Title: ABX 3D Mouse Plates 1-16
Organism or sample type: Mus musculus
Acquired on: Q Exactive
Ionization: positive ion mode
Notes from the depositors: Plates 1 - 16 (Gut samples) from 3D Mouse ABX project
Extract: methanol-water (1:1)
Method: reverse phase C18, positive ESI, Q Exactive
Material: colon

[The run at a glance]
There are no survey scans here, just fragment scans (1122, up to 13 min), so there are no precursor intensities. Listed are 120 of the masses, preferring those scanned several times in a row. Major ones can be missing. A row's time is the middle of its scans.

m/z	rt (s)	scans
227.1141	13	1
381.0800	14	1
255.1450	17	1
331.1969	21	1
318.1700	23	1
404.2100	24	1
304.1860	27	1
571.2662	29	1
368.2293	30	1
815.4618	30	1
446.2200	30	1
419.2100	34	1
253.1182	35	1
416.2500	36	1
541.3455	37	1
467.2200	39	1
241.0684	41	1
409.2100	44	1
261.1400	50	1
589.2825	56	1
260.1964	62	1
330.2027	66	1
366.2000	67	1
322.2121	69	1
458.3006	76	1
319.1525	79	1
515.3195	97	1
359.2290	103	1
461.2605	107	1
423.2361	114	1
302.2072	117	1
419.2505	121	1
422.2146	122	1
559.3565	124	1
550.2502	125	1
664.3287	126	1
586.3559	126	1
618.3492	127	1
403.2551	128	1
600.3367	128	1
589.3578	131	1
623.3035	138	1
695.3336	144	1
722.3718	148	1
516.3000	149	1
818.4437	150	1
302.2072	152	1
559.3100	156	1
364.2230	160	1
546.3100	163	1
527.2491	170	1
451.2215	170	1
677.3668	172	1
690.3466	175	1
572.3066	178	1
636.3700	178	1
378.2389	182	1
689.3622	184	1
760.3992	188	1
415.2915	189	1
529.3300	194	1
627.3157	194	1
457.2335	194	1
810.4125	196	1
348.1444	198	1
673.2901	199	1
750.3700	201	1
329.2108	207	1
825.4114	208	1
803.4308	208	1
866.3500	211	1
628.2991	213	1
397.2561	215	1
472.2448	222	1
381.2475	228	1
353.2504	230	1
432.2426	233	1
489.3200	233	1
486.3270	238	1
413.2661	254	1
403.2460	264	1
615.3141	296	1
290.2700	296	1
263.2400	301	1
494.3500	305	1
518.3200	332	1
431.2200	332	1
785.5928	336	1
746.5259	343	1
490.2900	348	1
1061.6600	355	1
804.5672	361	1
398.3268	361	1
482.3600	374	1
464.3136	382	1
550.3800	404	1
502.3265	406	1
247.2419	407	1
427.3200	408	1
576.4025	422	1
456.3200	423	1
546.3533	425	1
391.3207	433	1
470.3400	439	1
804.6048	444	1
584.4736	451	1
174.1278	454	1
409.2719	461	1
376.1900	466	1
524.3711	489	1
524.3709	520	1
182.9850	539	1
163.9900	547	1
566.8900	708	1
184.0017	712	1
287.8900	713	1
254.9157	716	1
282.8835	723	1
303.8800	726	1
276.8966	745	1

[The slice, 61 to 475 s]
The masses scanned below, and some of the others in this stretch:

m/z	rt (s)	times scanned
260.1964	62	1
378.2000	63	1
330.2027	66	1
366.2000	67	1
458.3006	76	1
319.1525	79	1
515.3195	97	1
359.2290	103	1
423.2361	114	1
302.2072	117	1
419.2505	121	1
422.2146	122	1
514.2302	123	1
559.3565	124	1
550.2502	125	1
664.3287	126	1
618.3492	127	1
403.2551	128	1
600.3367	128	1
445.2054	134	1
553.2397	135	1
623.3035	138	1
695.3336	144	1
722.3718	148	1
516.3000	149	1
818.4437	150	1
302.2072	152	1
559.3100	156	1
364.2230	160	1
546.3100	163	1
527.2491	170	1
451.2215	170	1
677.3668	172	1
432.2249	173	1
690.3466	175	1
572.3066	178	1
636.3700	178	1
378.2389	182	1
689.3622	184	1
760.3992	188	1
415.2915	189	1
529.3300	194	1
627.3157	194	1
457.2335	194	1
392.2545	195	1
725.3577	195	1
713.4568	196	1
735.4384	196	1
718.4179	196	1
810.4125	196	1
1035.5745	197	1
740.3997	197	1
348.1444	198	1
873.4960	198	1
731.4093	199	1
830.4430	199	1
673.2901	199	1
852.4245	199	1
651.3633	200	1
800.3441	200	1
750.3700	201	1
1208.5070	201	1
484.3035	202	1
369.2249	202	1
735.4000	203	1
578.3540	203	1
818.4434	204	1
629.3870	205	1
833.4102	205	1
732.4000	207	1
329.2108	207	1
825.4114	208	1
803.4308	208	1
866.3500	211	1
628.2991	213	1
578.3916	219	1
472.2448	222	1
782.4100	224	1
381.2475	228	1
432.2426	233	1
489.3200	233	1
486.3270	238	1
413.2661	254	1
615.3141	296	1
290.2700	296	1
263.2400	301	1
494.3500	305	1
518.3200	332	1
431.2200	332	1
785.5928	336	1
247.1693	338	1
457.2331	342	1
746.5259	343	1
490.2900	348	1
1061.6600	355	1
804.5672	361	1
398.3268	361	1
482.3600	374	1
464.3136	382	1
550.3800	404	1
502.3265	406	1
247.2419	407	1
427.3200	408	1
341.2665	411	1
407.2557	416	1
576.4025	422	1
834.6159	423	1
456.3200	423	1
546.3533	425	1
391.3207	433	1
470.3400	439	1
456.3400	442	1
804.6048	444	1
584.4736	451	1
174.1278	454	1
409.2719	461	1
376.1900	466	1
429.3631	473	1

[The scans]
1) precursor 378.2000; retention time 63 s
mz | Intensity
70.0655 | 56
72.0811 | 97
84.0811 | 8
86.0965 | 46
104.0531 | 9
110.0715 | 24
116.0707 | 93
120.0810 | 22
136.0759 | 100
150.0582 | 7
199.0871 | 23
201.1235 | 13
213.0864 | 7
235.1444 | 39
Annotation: Ion formula C17H29N3NaO5+; adduct and structure open. Another ion of the same compound would help confirm this.
Peaks: 70.0655 C4H8N+; 72.0811 C4H10N+; 84.0811 C5H10N+; 86.0965 C5H12N+; 110.0715 C5H8N3+; 116.0707 C5H10NO2+; 120.0810 C8H10N+; 136.0759 C8H10NO+; 199.0871 C12H11N2O+; 201.1235 C9H17N2O3+ loss of C8H12NNaO2; 213.0864 C9H13N2O4+ loss of C8H16NNaO; 235.1444 C13H19N2O2+ loss of C4H10NNaO3

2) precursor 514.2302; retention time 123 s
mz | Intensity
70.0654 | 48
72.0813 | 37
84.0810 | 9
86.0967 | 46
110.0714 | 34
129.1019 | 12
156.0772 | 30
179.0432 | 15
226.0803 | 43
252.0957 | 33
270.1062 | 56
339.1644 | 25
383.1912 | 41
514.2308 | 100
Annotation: Likely formula C20H37N5O7S ([M+Na]+, ion C20H37N5NaO7S+). Another ion of the same compound would help confirm this.
Peaks: 70.0654 C4H8N+; 72.0813 C4H10N+; 84.0810 C5H10N+; 86.0967 C5H12N+; 110.0714 C5H8N3+; 156.0772 C6H10N3O2+; 179.0432 C6H8N2NaO3+; 226.0803 C7H13N3NaO4+; 252.0957 C9H15N3NaO4+; 383.1912 C15H28N4NaO6+ loss of C5H9NOS; 514.2308 C20H37N5NaO7S+ (precursor)

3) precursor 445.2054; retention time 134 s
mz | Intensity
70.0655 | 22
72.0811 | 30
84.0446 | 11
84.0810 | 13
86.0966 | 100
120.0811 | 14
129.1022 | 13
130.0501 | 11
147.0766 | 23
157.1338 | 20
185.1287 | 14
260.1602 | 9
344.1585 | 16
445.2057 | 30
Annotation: [M+Na]+ of C20H30N4O6; a weak lead is Ile-Gln-Tyr, CCC(C)C(N)C(=O)NC(CCC(N)=O)C(=O)NC(Cc1ccc(O)cc1)C(=O)O or something close to it. Another ion of the same compound would help confirm this.
Peaks: 70.0655 C4H8N+; 72.0811 C4H10N+; 84.0446 C4H6NO+; 84.0810 C5H10N+; 86.0966 C5H12N+; 120.0811 C8H10N+; 130.0501 C5H8NO3+; 147.0766 C5H11N2O3+; 157.1338 C8H17N2O+; 185.1287 C9H17N2O2+; 260.1602 C11H22N3O4+ loss of C9H8NNaO2; 344.1585 C16H23N3NaO4+ loss of C4H7NO2; 445.2057 C20H30N4NaO6+ (precursor)

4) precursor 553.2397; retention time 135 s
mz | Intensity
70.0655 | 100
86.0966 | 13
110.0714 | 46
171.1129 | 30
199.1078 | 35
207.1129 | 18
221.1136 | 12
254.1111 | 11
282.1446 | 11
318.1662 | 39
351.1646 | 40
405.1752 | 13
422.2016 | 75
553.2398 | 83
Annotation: Level 4: C20H37N6O10P | [M+H]+.
Peaks: 70.0655 C4H8N+; 86.0966 C5H12N+; 110.0714 C5H8N3+; 221.1136 C8H17N2O5+; 282.1446 C13H20N3O4+; 318.1662 C13H24N3O6+; 553.2398 C20H38N6O10P+ (precursor)

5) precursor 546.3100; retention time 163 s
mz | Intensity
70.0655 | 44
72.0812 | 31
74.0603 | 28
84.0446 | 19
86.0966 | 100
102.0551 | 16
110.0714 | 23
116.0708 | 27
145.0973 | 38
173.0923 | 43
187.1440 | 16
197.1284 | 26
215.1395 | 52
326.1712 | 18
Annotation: Likely formula C24H43N5O9 ([M+H]+, ion C24H44N5O9+). Class: Carboxylic acids and derivatives.
Peaks: 70.0655 C4H8N+; 72.0812 C4H10N+; 74.0603 C3H8NO+; 84.0446 C4H6NO+; 86.0966 C5H12N+; 102.0551 C4H8NO2+; 110.0714 C5H8N3+; 116.0708 C5H10NO2+; 145.0973 C6H13N2O2+; 173.0923 C7H13N2O3+; 187.1440 C9H19N2O2+; 197.1284 C10H17N2O2+; 215.1395 C10H19N2O3+; 326.1712 C15H24N3O5+

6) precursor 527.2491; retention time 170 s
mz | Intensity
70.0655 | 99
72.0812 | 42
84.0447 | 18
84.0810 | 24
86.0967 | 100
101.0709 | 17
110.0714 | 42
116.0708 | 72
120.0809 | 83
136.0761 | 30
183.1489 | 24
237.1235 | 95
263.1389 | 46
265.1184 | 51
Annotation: Ion formula C27H35N4O7+; adduct and structure open.
Peaks: 70.0655 C4H8N+; 72.0812 C4H10N+; 84.0447 C4H6NO+; 84.0810 C5H10N+; 86.0967 C5H12N+; 101.0709 C4H9N2O+; 110.0714 C5H8N3+; 116.0708 C5H10NO2+; 120.0809 C8H10N+; 136.0761 C8H10NO+; 183.1489 C10H19N2O+; 237.1235 C12H17N2O3+; 263.1389 C14H19N2O3+; 265.1184 C13H17N2O4+

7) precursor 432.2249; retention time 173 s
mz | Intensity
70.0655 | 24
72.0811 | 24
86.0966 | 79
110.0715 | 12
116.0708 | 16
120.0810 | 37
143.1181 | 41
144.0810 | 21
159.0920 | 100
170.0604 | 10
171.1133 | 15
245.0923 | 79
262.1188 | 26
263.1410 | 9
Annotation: Likely formula C21H29N5O5 ([M+H]+, ion C21H30N5O5+). Class: Polypeptides.
Peaks: 70.0655 C4H8N+; 72.0811 C4H10N+; 86.0966 C5H12N+; 110.0715 C5H8N3+; 116.0708 C5H10NO2+; 120.0810 C8H10N+; 143.1181 C7H15N2O+; 144.0810 C10H10N+; 159.0920 C10H11N2+; 170.0604 C11H8NO+; 171.1133 C8H15N2O2+; 245.0923 C13H13N2O3+ loss of C8H17N3O2; 262.1188 C13H16N3O3+ loss of C8H14N2O2

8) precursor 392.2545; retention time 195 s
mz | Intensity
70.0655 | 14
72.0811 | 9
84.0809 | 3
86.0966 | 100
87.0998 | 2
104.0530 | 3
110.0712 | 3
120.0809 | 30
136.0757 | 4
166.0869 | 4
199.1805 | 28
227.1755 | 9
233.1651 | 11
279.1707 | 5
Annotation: Likely formula C21H33N3O4 ([M+H]+, ion C21H34N3O4+).
Peaks: 70.0655 C4H8N+; 72.0811 C4H10N+; 86.0966 C5H12N+; 120.0809 C8H10N+; 136.0757 C8H10NO+; 199.1805 C11H23N2O+ loss of C10H11NO3; 227.1755 C12H23N2O2+ loss of C9H11NO2; 233.1651 C14H21N2O+ loss of C7H13NO3; 279.1707 C15H23N2O3+ loss of C6H11NO
Possible structures for C21H33N3O4 [M+H]+ (probability): 0.09 Ile-Phe-Ile, CCC(C)C(N)C(=O)NC(Cc1ccccc1)C(=O)NC(C(=O)O)C(C)CC; 0.07 Leu-Phe-Ile, CCC(C)C(NC(=O)C(Cc1ccccc1)NC(=O)C(N)CC(C)C)C(=O)O; 0.05 Leu-Phe-Leu, CC(C)CC(N)C(=O)NC(Cc1ccccc1)C(=O)NC(CC(C)C)C(=O)O; 0.03 Ile-Phe-Leu, CCC(C)C(N)C(=O)NC(Cc1ccccc1)C(=O)NC(CC(C)C)C(=O)O; 0.76 not listed

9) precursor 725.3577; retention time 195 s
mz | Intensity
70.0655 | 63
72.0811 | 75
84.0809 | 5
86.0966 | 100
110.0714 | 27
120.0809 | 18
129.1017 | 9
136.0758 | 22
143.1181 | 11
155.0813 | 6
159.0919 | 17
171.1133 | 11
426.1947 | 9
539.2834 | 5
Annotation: Small ions: 171.1133 C8H15N2O2+, 159.0919 C10H11N2+, 143.1181 C7H15N2O+, 136.0758 C8H10NO+, 120.0809 C8H10N+, 110.0714 C5H8N3+, 86.0966 C5H12N+, 84.0809 C5H10N+, 72.0811 C4H10N+, 70.0655 C4H8N+. Possible markers: 159.0919 (tryptophan immonium), 136.0758 (tyrosine immonium), 120.0809 (phenylalanine immonium). No formula scored well. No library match.

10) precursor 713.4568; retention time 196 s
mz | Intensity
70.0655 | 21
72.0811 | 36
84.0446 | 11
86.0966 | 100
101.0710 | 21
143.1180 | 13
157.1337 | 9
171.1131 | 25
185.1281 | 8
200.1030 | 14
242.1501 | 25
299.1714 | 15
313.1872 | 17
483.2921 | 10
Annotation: Ion formula probably C33H61N8O9+.
Peaks: 70.0655 C4H8N+; 72.0811 C4H10N+; 84.0446 C4H6NO+; 86.0966 C5H12N+; 101.0710 C4H9N2O+; 143.1180 C7H15N2O+; 157.1337 C8H17N2O+; 171.1131 C8H15N2O2+; 185.1281 C9H17N2O2+; 200.1030 C8H14N3O3+; 242.1501 C11H20N3O3+; 483.2921 C22H39N6O6+

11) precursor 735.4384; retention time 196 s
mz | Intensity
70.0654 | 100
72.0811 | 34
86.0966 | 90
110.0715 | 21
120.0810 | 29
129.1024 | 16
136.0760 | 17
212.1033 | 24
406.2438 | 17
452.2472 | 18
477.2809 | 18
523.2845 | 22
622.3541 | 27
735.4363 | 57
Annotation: Small ions: 136.0760 C8H10NO+, 120.0810 C8H10N+, 110.0715 C5H8N3+, 86.0966 C5H12N+, 72.0811 C4H10N+, 70.0654 C4H8N+. Possible markers: 136.0760 (tyrosine immonium), 120.0810 (phenylalanine immonium), 110.0715 (histidine immonium). No formula scored well. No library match.

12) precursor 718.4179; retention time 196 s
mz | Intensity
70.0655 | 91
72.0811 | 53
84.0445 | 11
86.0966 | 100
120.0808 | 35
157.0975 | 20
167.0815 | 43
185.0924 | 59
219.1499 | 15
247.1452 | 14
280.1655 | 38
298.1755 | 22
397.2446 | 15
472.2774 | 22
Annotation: Likely formula C35H55N7O9 ([M+H]+, ion C35H56N7O9+).
Peaks: 70.0655 C4H8N+; 72.0811 C4H10N+; 84.0445 C4H6NO+; 86.0966 C5H12N+; 120.0808 C8H10N+; 157.0975 C7H13N2O2+; 167.0815 C8H11N2O2+; 185.0924 C8H13N2O3+; 219.1499 C13H19N2O+; 247.1452 C14H19N2O2+; 280.1655 C14H22N3O3+; 298.1755 C14H24N3O4+; 472.2774 C21H38N5O7+

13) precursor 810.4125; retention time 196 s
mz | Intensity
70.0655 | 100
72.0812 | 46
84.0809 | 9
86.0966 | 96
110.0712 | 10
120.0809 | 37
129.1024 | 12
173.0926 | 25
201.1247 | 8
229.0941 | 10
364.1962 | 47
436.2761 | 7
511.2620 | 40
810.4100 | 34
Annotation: Ion formula probably C37H57N9NaO10+. Another ion of the same compound would help confirm this.
Peaks: 70.0655 C4H8N+; 72.0812 C4H10N+; 84.0809 C5H10N+; 86.0966 C5H12N+; 110.0712 C5H8N3+; 120.0809 C8H10N+; 173.0926 C7H13N2O3+; 201.1247 C12H18NaO+; 810.4100 C37H57N9NaO10+ (precursor)

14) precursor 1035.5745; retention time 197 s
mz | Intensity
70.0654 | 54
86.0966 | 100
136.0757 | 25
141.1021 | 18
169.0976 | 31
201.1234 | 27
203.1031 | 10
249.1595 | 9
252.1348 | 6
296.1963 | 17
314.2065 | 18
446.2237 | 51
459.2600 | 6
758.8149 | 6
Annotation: Likely formula C48H78N10O15 ([M+H]+, ion C48H79N10O15+).
Peaks: 70.0654 C4H8N+; 86.0966 C5H12N+; 136.0757 C8H10NO+; 141.1021 C7H13N2O+; 169.0976 C8H13N2O2+; 201.1234 C9H17N2O3+; 203.1031 C8H15N2O4+; 249.1595 C14H21N2O2+; 252.1348 C12H18N3O3+; 296.1963 C15H26N3O3+

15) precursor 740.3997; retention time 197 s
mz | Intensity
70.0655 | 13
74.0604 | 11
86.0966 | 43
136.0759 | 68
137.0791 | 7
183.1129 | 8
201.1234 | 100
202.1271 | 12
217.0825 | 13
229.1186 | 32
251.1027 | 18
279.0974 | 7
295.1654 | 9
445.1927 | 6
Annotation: Appears at about the same time as scan 12, and the two masses fit one molecule, C35H55N7O9, as [M+H]+ there and [M+Na]+ here. Without that clue: Small ions: 136.0759 C8H10NO+, 86.0966 C5H12N+, 74.0604 C3H8NO+, 70.0655 C4H8N+. Possible markers: 136.0759 (tyrosine immonium), 86.0966 (leucine or isoleucine immonium). No formula scored well. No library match.

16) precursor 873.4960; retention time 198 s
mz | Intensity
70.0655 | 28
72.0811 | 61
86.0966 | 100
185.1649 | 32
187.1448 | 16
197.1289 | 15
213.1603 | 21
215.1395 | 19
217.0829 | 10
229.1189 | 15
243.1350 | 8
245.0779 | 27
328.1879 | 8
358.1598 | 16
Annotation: Ion formula probably C39H69N8O14+.
Peaks: 70.0655 C4H8N+; 72.0811 C4H10N+; 86.0966 C5H12N+; 185.1649 C10H21N2O+; 187.1448 C9H19N2O2+; 197.1289 C10H17N2O2+; 213.1603 C11H21N2O2+; 215.1395 C10H19N2O3+

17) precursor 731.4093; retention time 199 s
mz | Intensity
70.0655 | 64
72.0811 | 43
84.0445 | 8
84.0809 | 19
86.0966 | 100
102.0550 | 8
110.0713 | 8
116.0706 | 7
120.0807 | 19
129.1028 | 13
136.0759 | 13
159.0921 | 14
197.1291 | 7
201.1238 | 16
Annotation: [M+H]+ of C35H54N8O9; a weak lead is CC(C)CC(N)C(=O)N1CCCC1C(=O)NC(Cc1ccccc1)C(=O)NC(CC(N)=O)C(=O)NC(CCC(N)=O)C(=O)NC(CC(C)C)C(=O)O or something close to it. A better scan would help confirm this.
Peaks: 70.0655 C4H8N+; 72.0811 C4H10N+; 84.0445 C4H6NO+; 84.0809 C5H10N+; 86.0966 C5H12N+; 102.0550 C4H8NO2+; 110.0713 C5H8N3+; 116.0706 C5H10NO2+; 120.0807 C8H10N+; 136.0759 C8H10NO+; 159.0921 C10H11N2+; 197.1291 C10H17N2O2+; 201.1238 C9H17N2O3+
Possible structures for C35H54N8O9 [M+H]+ (probability): 0.22 CC(C)CC(N)C(=O)N1CCCC1C(=O)NC(Cc1ccccc1)C(=O)NC(CC(N)=O)C(=O)NC(CCC(N)=O)C(=O)NC(CC(C)C)C(=O)O; 0.78 not listed

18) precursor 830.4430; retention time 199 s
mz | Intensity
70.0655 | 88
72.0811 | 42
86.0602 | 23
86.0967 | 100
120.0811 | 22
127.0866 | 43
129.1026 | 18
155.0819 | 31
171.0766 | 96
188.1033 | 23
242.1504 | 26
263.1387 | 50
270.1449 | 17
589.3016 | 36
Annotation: Likely formula C39H59N9O11 ([M+H]+, ion C39H60N9O11+).
Peaks: 70.0655 C4H8N+; 72.0811 C4H10N+; 86.0602 C4H8NO+; 86.0967 C5H12N+; 120.0811 C8H10N+; 127.0866 C6H11N2O+; 155.0819 C7H11N2O2+; 171.0766 C7H11N2O3+; 188.1033 C7H14N3O3+; 242.1504 C11H20N3O3+; 263.1387 C14H19N2O3+; 270.1449 C12H20N3O4+

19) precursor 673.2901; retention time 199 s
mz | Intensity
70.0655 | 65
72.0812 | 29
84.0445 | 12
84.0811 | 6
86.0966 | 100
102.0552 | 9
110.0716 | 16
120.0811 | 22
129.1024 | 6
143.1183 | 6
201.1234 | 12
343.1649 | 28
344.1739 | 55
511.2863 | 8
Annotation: Small ions: 143.1183 C7H15N2O+, 120.0811 C8H10N+, 110.0716 C5H8N3+, 102.0552 C4H8NO2+, 86.0966 C5H12N+, 84.0811 C5H10N+, 84.0445 C4H6NO+, 72.0812 C4H10N+, 70.0655 C4H8N+. Possible markers: 120.0811 (phenylalanine immonium), 110.0716 (histidine immonium), 86.0966 (leucine or isoleucine immonium). No formula scored well. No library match.

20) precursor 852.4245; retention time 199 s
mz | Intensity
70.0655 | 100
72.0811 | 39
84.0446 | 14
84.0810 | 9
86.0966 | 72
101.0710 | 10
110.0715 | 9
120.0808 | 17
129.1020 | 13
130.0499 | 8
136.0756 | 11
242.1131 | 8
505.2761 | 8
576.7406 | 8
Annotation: Elutes with scan 18, and the two masses fit one molecule, C39H59N9O11, as [M+H]+ there and [M+Na]+ here. The ion is then C39H59N9NaO11+.
Peaks: 70.0655 C4H8N+; 72.0811 C4H10N+; 84.0446 C4H6NO+; 84.0810 C5H10N+; 86.0966 C5H12N+; 101.0710 C4H9N2O+; 110.0715 C5H8N3+; 120.0808 C8H10N+; 130.0499 C5H8NO3+; 136.0756 C8H10NO+

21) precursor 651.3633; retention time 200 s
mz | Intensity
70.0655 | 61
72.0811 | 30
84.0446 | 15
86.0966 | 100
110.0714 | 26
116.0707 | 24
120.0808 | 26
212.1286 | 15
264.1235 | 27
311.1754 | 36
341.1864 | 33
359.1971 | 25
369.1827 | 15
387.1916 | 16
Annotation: Ion formula probably C32H51N4O10+.
Peaks: 70.0655 C4H8N+; 72.0811 C4H10N+; 84.0446 C4H6NO+; 86.0966 C5H12N+; 110.0714 C5H8N3+; 116.0707 C5H10NO2+; 120.0808 C8H10N+; 212.1286 C11H18NO3+; 264.1235 C14H18NO4+; 311.1754 C19H23N2O2+; 341.1864 C20H25N2O3+; 359.1971 C20H27N2O4+; 369.1827 C21H25N2O4+; 387.1916 C21H27N2O5+

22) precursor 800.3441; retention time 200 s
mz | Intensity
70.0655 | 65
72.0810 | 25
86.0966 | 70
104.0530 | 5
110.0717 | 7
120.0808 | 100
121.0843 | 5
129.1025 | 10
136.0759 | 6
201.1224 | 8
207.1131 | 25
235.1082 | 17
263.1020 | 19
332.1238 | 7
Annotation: Likely formula C37H49N7O13 ([M+H]+, ion C37H50N7O13+).
Peaks: 70.0655 C4H8N+; 72.0810 C4H10N+; 86.0966 C5H12N+; 110.0717 C5H8N3+; 120.0808 C8H10N+; 136.0759 C8H10NO+; 207.1131 C11H15N2O2+; 235.1082 C12H15N2O3+; 263.1020 C13H15N2O4+; 332.1238 C16H18N3O5+

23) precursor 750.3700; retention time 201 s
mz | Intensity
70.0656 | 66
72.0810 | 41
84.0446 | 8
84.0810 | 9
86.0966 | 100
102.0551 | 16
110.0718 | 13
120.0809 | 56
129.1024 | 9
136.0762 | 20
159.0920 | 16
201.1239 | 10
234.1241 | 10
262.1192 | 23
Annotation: Small ions: 159.0920 C10H11N2+, 136.0762 C8H10NO+, 120.0809 C8H10N+, 102.0551 C4H8NO2+, 86.0966 C5H12N+, 84.0810 C5H10N+, 84.0446 C4H6NO+, 72.0810 C4H10N+, 70.0656 C4H8N+. Possible markers: 159.0920 (tryptophan immonium), 136.0762 (tyrosine immonium), 120.0809 (phenylalanine immonium). No formula scored well. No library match.

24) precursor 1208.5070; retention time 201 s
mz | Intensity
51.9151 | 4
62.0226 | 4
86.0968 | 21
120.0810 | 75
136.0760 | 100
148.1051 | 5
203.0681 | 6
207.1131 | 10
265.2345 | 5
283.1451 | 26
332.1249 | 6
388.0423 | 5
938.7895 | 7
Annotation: Small ions: 136.0760 C8H10NO+, 120.0810 C8H10N+, 86.0968 C5H12N+. Possible markers: 136.0760 (tyrosine immonium), 120.0810 (phenylalanine immonium), 86.0968 (leucine or isoleucine immonium). No formula scored well. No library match.

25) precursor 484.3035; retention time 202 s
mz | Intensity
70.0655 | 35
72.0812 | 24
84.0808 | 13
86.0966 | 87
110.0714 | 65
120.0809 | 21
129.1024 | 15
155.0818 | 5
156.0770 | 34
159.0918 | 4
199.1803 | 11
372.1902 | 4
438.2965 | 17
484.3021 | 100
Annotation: Ion formula probably C24H42N3O7+. A better scan would help confirm this.
Peaks: 70.0655 C4H8N+; 72.0812 C4H10N+; 84.0808 C5H10N+; 86.0966 C5H12N+; 110.0714 C5H8N3+; 120.0809 C8H10N+; 155.0818 C7H11N2O2+; 156.0770 C6H10N3O2+; 159.0918 C10H11N2+; 199.1803 C11H23N2O+; 438.2965 C23H40N3O5+ loss of CH2O2; 484.3021 C24H42N3O7+ (precursor)

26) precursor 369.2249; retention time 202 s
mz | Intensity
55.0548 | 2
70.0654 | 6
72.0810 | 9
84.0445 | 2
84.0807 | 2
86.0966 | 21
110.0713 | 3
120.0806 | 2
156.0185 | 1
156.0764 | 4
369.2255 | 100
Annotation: Small ions: 156.0764 C6H10N3O2+, 120.0806 C8H10N+, 110.0713 C5H8N3+, 86.0966 C5H12N+, 84.0807 C5H10N+, 84.0445 C4H6NO+, 72.0810 C4H10N+, 70.0654 C4H8N+, 55.0548 C4H7+. Possible markers: 110.0713 (histidine immonium), 86.0966 (leucine or isoleucine immonium), 70.0654 (proline immonium). Candidate ion formulas, none certain: C16H29N6O4+, score 0.15. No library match.

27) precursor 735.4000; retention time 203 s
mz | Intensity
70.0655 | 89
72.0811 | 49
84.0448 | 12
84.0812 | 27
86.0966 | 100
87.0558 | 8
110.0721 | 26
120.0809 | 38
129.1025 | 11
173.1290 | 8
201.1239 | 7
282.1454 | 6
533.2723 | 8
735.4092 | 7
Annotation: Small ions: 173.1290 C8H17N2O2+, 120.0809 C8H10N+, 87.0558 C3H7N2O+, 86.0966 C5H12N+, 84.0812 C5H10N+, 84.0448 C4H6NO+, 72.0811 C4H10N+, 70.0655 C4H8N+. Possible markers: 120.0809 (phenylalanine immonium), 86.0966 (leucine or isoleucine immonium), 84.0812 (lysine or pipecolate immonium). No formula scored well. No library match.

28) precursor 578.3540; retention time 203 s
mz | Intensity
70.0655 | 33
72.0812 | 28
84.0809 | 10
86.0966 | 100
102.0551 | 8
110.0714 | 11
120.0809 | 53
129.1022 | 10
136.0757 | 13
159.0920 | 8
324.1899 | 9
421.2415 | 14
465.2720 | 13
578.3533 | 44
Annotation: Likely formula C27H49N5O7 ([M+Na]+, ion C27H49N5NaO7+). Another ion of the same compound would help confirm this.
Peaks: 70.0655 C4H8N+; 72.0812 C4H10N+; 84.0809 C5H10N+; 86.0966 C5H12N+; 102.0551 C4H8NO2+; 110.0714 C5H8N3+; 120.0809 C8H10N+; 136.0757 C8H10NO+; 159.0920 C10H11N2+; 324.1899 C14H27N3NaO4+; 421.2415 C19H34N4NaO5+ loss of C8H15NO2; 578.3533 C27H49N5NaO7+ (precursor)

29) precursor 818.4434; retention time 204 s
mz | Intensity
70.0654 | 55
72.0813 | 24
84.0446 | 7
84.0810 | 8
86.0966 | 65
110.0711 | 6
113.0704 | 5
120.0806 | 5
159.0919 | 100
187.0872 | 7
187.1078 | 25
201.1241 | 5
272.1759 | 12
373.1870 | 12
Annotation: Small ions: 159.0919 C10H11N2+, 120.0806 C8H10N+, 110.0711 C5H8N3+, 86.0966 C5H12N+, 84.0810 C5H10N+, 84.0446 C4H6NO+, 72.0813 C4H10N+, 70.0654 C4H8N+. Possible markers: 159.0919 (tryptophan immonium), 86.0966 (leucine or isoleucine immonium), 70.0654 (proline immonium). No formula scored well. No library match.

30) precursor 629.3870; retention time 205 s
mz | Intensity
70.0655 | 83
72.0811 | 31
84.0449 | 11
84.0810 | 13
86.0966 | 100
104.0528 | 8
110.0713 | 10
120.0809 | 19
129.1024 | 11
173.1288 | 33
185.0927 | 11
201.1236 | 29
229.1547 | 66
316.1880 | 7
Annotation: Ion formula probably C29H53N6O9+.
Peaks: 70.0655 C4H8N+; 72.0811 C4H10N+; 84.0449 C4H6NO+; 84.0810 C5H10N+; 86.0966 C5H12N+; 110.0713 C5H8N3+; 120.0809 C8H10N+; 173.1288 C8H17N2O2+; 185.0927 C8H13N2O3+; 201.1236 C9H17N2O3+; 229.1547 C11H21N2O3+; 316.1880 C14H26N3O5+

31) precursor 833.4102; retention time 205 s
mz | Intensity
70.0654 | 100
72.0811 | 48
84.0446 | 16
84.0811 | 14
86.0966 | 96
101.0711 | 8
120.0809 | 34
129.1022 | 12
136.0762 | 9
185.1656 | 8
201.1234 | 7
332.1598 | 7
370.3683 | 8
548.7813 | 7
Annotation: Small ions: 136.0762 C8H10NO+, 120.0809 C8H10N+, 101.0711 C4H9N2O+, 86.0966 C5H12N+, 84.0811 C5H10N+, 84.0446 C4H6NO+, 72.0811 C4H10N+, 70.0654 C4H8N+. Possible markers: 120.0809 (phenylalanine immonium), 86.0966 (leucine or isoleucine immonium), 84.0446 (glutamate or glutamine fragment). No formula scored well. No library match.

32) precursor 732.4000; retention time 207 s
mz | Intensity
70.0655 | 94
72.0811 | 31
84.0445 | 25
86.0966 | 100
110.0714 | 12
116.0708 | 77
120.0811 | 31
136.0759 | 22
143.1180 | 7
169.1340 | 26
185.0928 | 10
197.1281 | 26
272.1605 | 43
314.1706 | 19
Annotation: Small ions: 169.1340 C9H17N2O+, 143.1180 C7H15N2O+, 136.0759 C8H10NO+, 120.0811 C8H10N+, 116.0708 C5H10NO2+, 110.0714 C5H8N3+, 86.0966 C5H12N+, 84.0445 C4H6NO+, 72.0811 C4H10N+, 70.0655 C4H8N+. Possible markers: 136.0759 (tyrosine immonium), 120.0811 (phenylalanine immonium), 86.0966 (leucine or isoleucine immonium). No formula scored well. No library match.

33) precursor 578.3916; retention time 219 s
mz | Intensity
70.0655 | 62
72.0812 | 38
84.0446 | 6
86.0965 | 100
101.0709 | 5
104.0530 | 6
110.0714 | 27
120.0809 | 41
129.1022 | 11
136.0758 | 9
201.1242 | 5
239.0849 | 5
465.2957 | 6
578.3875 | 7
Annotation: Small ions: 136.0758 C8H10NO+, 120.0809 C8H10N+, 110.0714 C5H8N3+, 101.0709 C4H9N2O+, 86.0965 C5H12N+, 84.0446 C4H6NO+, 72.0812 C4H10N+, 70.0655 C4H8N+. Possible markers: 120.0809 (phenylalanine immonium), 110.0714 (histidine immonium), 86.0965 (leucine or isoleucine immonium). Candidate ion formulas, none certain: C30H52N5O6+, score 0.40. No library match.

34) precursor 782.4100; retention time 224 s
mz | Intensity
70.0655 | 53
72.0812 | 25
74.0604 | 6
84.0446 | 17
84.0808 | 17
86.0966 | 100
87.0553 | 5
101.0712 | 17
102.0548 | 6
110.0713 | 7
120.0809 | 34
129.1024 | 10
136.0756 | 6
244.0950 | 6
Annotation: Small ions: 136.0756 C8H10NO+, 120.0809 C8H10N+, 110.0713 C5H8N3+, 102.0548 C4H8NO2+, 101.0712 C4H9N2O+, 87.0553 C3H7N2O+, 86.0966 C5H12N+, 84.0808 C5H10N+, 84.0446 C4H6NO+, 74.0604 C3H8NO+, 72.0812 C4H10N+, 70.0655 C4H8N+. Possible markers: 120.0809 (phenylalanine immonium), 86.0966 (leucine or isoleucine immonium), 84.0808 (lysine or pipecolate immonium). No formula scored well. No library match.

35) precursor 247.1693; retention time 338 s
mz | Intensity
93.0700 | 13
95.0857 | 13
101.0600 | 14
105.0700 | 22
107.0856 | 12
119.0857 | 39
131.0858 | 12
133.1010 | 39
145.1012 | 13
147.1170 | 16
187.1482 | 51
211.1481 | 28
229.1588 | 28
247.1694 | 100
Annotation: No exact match. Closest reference: 7-methylidene-10-oxo-4-propan-2-ylundec-5-enoic acid, C=C(C=CC(CCC(=O)O)C(C)C)CCC(C)=O ([M+H-H2O]+ 235.1693), shifted by +12.0000 (+C). That gives C16H23O2+. The link is tentative.
Peaks: 93.0700 C7H9+ loss of C9H14O2; 95.0857 C7H11+ loss of C9H12O2; 101.0600 C5H9O2+ loss of C11H14; 105.0700 C8H9+ loss of C8H14O2; 107.0856 C8H11+ loss of C8H12O2; 119.0857 C9H11+ loss of C7H12O2; 131.0858 C10H11+ loss of C6H12O2; 133.1010 C10H13+ loss of C6H10O2; 145.1012 C11H13+ loss of C5H10O2; 147.1170 C11H15+ loss of C5H8O2; 187.1482 C14H19+ loss of C2H4O2; 211.1481 C16H19+ loss of 2 H2O; 229.1588 C16H21O+ loss of H2O; 247.1694 C16H23O2+ (precursor)

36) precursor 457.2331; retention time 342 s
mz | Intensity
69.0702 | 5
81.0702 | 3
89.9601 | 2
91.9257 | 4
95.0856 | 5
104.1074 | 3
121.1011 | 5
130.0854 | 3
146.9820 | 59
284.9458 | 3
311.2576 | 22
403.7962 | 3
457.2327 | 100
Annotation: Ion formula C21H39NaO7P+; adduct and structure open. Another ion of the same compound would help confirm this.
Peaks: 69.0702 C5H9+; 81.0702 C6H9+; 95.0856 C7H11+; 121.1011 C9H13+; 146.9820 C2H5NaO4P+; 311.2576 C19H35O3+ loss of C2H4NaO4P; 457.2327 C21H39NaO7P+ (precursor)

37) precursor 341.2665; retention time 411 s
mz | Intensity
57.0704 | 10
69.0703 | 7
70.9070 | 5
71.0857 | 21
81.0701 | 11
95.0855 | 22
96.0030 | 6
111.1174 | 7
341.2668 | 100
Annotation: Small ions: 111.1174 C8H15+, 95.0855 C7H11+, 81.0701 C6H9+, 71.0857 C5H11+, 69.0703 C5H9+, 57.0704 C4H9+. Candidate ion formulas, none certain: C18H38NaO4+, score 0.18. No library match.

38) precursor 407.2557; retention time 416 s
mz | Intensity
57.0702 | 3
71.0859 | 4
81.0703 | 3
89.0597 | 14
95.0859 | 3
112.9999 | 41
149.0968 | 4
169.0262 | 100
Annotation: Likely formula C20H39O6P ([M+H]+, ion C20H40O6P+).
Peaks: 89.0597 C4H9O2+; 112.9999 CH6O4P+; 169.0262 C4H10O5P+
Possible structures (probability): 0.16 CCCCCCCCCCCCCCCC(=O)OCC1COP(=O)(OC)O1 as [M+H]+ (in silico); 0.09 CCCCCCCCCCCCCCCC(=O)OCC(O)COP(=O)(O)OC as [M+H-H2O]+; 0.75 not listed

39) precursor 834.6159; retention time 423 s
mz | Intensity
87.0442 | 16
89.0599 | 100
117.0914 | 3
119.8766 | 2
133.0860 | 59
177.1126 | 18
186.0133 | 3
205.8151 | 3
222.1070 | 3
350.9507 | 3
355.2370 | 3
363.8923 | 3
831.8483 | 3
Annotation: [M+NH4]+ of C41H84O15; a weak lead is CCCCCCCCCCCCCOCCOCCOCCOCCOCCOCCOCCOCCOCCOCCOCCOCCOCCOCCO or something close to it.
Peaks: 87.0442 C4H7O2+; 89.0599 C4H9O2+; 133.0860 C6H13O3+; 177.1126 C8H17O4+

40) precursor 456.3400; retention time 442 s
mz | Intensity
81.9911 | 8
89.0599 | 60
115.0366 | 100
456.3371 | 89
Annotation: Ion formula probably C24H48NaO6+. The selected precursor is its M+1 isotope peak.

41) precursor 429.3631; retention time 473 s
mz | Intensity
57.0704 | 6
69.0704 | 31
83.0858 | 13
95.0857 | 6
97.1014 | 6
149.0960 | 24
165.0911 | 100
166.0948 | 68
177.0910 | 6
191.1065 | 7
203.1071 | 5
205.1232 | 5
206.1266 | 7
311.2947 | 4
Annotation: Small ions: 97.1014 C7H13+, 95.0857 C7H11+, 83.0858 C6H11+, 69.0704 C5H9+, 57.0704 C4H9+. No formula scored well. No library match.

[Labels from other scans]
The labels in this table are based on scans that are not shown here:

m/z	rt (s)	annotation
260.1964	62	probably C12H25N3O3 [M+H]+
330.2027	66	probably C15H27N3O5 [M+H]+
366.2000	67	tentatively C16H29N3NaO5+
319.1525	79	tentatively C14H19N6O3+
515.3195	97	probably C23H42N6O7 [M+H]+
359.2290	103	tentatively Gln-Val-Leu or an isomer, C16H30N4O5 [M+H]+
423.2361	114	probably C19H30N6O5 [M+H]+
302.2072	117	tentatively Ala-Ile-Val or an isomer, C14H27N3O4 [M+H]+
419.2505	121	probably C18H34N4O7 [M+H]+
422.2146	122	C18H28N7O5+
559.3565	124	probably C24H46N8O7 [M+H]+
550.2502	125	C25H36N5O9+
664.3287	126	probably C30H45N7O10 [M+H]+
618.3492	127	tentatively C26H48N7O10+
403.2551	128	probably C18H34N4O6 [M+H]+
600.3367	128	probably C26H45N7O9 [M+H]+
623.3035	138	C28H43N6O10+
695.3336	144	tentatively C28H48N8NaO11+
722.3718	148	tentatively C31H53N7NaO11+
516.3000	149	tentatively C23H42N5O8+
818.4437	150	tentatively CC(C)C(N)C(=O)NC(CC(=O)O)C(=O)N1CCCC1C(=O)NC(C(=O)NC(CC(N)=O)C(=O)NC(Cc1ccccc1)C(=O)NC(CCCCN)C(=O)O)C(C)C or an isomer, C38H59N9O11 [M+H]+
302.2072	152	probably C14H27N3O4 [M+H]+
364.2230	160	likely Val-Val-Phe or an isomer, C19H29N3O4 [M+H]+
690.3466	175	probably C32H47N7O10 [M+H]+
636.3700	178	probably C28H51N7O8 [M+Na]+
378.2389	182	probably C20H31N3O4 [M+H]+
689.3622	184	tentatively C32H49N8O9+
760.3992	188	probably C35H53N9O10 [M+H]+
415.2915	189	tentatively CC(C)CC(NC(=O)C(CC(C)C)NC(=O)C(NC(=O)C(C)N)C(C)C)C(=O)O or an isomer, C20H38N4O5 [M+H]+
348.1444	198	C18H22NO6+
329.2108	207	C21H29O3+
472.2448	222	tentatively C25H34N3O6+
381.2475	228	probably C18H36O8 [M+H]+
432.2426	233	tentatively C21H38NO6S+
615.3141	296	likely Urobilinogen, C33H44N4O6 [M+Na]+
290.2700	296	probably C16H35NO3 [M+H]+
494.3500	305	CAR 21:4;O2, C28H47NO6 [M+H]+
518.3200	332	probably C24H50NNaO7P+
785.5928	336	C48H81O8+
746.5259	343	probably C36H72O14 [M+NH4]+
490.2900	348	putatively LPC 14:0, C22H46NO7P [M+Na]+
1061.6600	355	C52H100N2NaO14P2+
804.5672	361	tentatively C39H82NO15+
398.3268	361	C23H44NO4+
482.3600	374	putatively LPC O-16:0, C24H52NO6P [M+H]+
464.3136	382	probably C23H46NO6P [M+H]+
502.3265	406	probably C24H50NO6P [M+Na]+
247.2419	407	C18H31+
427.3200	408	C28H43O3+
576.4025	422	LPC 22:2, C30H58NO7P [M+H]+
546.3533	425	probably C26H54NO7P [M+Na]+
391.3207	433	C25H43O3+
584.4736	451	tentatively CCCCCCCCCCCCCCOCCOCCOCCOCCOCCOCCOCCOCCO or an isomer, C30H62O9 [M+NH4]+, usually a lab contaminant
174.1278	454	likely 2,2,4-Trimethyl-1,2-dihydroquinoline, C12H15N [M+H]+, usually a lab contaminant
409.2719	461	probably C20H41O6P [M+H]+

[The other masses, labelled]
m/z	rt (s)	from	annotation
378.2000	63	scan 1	probably C17H29N3NaO5+
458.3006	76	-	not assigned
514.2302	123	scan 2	probably C20H37N5O7S [M+Na]+
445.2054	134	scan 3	tentatively Ile-Gln-Tyr or an isomer, C20H30N4O6 [M+Na]+
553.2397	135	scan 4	probably C20H37N6O10P [M+H]+
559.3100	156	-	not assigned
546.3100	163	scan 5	probably C24H43N5O9 [M+H]+
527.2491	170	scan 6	C27H35N4O7+
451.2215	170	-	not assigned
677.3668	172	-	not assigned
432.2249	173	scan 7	probably C21H29N5O5 [M+H]+
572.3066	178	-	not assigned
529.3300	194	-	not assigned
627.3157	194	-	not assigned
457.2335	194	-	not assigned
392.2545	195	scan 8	probably C21H33N3O4 [M+H]+
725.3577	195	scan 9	not assigned
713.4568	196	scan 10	tentatively C33H61N8O9+
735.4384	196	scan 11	not assigned
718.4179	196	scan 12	probably C35H55N7O9 [M+H]+
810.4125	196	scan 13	tentatively C37H57N9NaO10+
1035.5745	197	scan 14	probably C48H78N10O15 [M+H]+
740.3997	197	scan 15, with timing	probably [M+Na]+ of the molecule that gives 718.4179 (C35H55N7O9)
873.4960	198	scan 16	tentatively C39H69N8O14+
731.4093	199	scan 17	tentatively CC(C)CC(N)C(=O)N1CCCC1C(=O)NC(Cc1ccccc1)C(=O)NC(CC(N)=O)C(=O)NC(CCC(N)=O)C(=O)NC(CC(C)C)C(=O)O or an isomer, C35H54N8O9 [M+H]+
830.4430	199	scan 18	probably C39H59N9O11 [M+H]+
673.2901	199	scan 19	not assigned
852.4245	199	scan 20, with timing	probably [M+Na]+ of the molecule that gives 830.4430 (C39H59N9O11)
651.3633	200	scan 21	tentatively C32H51N4O10+
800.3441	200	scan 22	probably C37H49N7O13 [M+H]+
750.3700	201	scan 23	not assigned
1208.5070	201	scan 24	not assigned
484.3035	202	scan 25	tentatively C24H42N3O7+
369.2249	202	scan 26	not assigned
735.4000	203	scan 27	not assigned
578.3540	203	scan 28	probably C27H49N5O7 [M+Na]+
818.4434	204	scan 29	not assigned
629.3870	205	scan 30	tentatively C29H53N6O9+
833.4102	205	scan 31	not assigned
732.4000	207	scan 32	not assigned
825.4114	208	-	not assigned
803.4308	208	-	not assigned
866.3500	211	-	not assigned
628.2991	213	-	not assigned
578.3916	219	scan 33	not assigned
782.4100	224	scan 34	not assigned
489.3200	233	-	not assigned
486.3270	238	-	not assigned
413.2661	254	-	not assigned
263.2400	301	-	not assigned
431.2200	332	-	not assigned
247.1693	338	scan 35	C16H23O2+
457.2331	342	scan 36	probably C21H39NaO7P+
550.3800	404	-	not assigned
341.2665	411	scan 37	not assigned
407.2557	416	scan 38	probably C20H39O6P [M+H]+
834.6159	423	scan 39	tentatively CCCCCCCCCCCCCOCCOCCOCCOCCOCCOCCOCCOCCOCCOCCOCCOCCOCCOCCO or an isomer, C41H84O15 [M+NH4]+, usually a lab contaminant
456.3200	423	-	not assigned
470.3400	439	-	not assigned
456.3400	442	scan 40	perhaps an isotope peak of C24H48NaO6+
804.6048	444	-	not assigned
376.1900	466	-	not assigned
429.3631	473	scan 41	not assigned

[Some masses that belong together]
- At 196 s, 2 masses probably come from one molecule, C35H55N7O9: 718.4179 [M+H]+ and 740.3997 [M+Na]+.
- At 199 s, 2 masses probably come from one molecule, C39H59N9O11: 830.4430 [M+H]+ and 852.4245 [M+Na]+.